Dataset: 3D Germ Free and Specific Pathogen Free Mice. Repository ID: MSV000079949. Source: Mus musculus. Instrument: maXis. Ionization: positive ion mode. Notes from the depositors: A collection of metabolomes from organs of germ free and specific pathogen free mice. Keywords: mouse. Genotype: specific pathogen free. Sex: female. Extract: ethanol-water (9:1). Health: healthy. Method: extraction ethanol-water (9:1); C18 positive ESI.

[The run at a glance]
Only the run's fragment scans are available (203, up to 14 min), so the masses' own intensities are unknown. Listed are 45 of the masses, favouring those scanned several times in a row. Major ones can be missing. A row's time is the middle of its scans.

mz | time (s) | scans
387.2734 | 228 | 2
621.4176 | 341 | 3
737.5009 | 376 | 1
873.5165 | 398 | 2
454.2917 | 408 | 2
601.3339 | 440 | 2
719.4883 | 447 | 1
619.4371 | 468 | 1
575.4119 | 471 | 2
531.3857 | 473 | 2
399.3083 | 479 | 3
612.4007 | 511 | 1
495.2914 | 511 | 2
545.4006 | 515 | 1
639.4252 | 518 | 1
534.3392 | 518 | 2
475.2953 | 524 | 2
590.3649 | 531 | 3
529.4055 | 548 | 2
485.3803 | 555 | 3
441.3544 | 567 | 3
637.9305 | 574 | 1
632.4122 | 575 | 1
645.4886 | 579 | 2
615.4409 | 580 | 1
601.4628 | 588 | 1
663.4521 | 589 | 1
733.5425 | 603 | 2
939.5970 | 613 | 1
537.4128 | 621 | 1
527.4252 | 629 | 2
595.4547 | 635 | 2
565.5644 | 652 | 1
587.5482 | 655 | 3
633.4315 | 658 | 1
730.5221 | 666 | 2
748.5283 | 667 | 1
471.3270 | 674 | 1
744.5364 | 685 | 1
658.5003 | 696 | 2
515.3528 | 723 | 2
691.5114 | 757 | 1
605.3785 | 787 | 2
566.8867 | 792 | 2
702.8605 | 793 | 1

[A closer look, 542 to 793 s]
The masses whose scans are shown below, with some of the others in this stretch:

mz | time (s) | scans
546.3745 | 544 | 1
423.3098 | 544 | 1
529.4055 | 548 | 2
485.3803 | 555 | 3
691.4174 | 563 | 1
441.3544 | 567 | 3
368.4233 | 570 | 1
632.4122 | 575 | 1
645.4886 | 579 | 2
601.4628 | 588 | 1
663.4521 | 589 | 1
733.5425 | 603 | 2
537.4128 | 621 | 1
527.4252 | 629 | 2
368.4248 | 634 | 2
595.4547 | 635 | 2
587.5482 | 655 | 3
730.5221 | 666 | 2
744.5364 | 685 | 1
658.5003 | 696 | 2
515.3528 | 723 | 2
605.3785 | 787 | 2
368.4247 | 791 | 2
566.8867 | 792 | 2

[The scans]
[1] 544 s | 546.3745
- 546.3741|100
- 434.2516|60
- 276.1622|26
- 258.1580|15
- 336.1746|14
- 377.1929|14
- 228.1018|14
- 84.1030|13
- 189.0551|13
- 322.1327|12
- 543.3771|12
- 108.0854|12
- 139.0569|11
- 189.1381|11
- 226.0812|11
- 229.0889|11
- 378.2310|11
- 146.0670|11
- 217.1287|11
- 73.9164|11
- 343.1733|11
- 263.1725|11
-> No formula scored well. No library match.

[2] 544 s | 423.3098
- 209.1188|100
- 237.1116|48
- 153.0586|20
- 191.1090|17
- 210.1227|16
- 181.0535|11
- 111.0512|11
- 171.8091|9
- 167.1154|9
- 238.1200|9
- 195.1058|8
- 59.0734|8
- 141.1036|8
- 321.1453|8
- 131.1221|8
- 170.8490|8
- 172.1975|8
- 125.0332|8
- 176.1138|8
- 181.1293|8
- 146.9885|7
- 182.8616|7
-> Ion formula probably C25H43O5+.

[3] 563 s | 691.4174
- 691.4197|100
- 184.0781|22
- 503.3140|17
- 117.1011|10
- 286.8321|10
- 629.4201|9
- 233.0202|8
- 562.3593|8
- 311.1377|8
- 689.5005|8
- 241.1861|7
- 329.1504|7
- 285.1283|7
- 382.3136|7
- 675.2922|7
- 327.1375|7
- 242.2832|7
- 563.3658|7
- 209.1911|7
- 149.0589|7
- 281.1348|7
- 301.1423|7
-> Ion formula probably C40H60NaO8+. Another ion of the same compound would help confirm this.

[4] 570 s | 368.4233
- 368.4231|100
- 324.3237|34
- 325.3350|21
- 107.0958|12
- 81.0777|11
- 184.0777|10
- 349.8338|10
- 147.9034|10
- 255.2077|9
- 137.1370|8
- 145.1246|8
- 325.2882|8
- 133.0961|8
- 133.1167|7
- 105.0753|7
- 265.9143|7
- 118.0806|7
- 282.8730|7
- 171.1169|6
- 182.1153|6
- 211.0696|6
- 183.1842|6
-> Ion formula probably C25H54N+. This scan alone may not settle the call.

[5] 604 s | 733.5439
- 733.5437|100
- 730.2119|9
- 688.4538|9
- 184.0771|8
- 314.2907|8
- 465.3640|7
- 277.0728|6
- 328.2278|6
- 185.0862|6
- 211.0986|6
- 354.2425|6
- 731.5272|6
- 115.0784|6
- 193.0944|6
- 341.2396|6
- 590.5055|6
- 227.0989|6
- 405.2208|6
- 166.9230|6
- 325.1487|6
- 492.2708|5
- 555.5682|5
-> Ion formula probably C39H78N2O8P+. This scan alone may not settle the call.

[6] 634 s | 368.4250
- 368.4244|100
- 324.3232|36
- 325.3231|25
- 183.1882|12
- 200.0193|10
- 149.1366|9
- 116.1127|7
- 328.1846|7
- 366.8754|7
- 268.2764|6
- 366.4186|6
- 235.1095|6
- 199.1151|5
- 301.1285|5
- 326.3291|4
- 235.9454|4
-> Ion formula probably C25H54N+. This scan alone may not settle the call.

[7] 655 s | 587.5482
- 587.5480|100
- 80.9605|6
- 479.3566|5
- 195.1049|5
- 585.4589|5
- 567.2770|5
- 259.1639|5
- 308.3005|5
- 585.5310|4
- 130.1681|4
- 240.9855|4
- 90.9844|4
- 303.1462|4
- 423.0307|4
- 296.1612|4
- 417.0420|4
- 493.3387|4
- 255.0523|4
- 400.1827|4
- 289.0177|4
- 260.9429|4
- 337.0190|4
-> Ion formula probably C36H72N2NaO2+. Another ion of the same compound would help confirm this.

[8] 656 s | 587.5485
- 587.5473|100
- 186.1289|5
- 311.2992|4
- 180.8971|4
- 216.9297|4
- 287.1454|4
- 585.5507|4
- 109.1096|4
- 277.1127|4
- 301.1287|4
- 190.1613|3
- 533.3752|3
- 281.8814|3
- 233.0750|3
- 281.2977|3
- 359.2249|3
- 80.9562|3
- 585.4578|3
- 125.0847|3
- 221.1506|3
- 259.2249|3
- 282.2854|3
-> Ion formula probably C36H72N2NaO2+. Another ion of the same compound would help confirm this.

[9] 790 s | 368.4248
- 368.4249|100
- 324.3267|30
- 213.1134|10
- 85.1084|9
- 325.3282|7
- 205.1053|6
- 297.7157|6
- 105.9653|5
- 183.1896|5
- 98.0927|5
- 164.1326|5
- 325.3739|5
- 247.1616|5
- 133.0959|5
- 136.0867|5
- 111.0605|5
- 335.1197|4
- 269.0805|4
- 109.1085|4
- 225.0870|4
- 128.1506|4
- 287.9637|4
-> Ion formula probably C25H54N+.

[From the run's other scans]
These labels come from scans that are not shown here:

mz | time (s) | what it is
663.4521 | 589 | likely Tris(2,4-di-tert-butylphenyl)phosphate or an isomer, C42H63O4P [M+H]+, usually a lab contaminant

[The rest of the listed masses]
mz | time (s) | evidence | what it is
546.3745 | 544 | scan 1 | unknown
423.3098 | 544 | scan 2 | tentatively C25H43O5+
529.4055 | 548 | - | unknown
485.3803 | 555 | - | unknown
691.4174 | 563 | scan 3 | tentatively C40H60NaO8+
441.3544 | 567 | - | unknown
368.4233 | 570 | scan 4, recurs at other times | tentatively C25H54N+ (perhaps background, or a peak's tail)
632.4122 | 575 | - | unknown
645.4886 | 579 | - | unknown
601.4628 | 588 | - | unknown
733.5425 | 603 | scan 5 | tentatively C39H78N2O8P+
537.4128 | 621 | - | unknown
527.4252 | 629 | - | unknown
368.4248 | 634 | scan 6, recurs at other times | tentatively C25H54N+ (perhaps background, or a peak's tail)
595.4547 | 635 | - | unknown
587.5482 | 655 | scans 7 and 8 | tentatively C36H72N2NaO2+
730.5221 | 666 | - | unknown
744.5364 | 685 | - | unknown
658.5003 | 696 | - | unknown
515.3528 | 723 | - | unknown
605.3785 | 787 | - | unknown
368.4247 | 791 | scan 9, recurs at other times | tentatively C25H54N+ (perhaps background, or a peak's tail)
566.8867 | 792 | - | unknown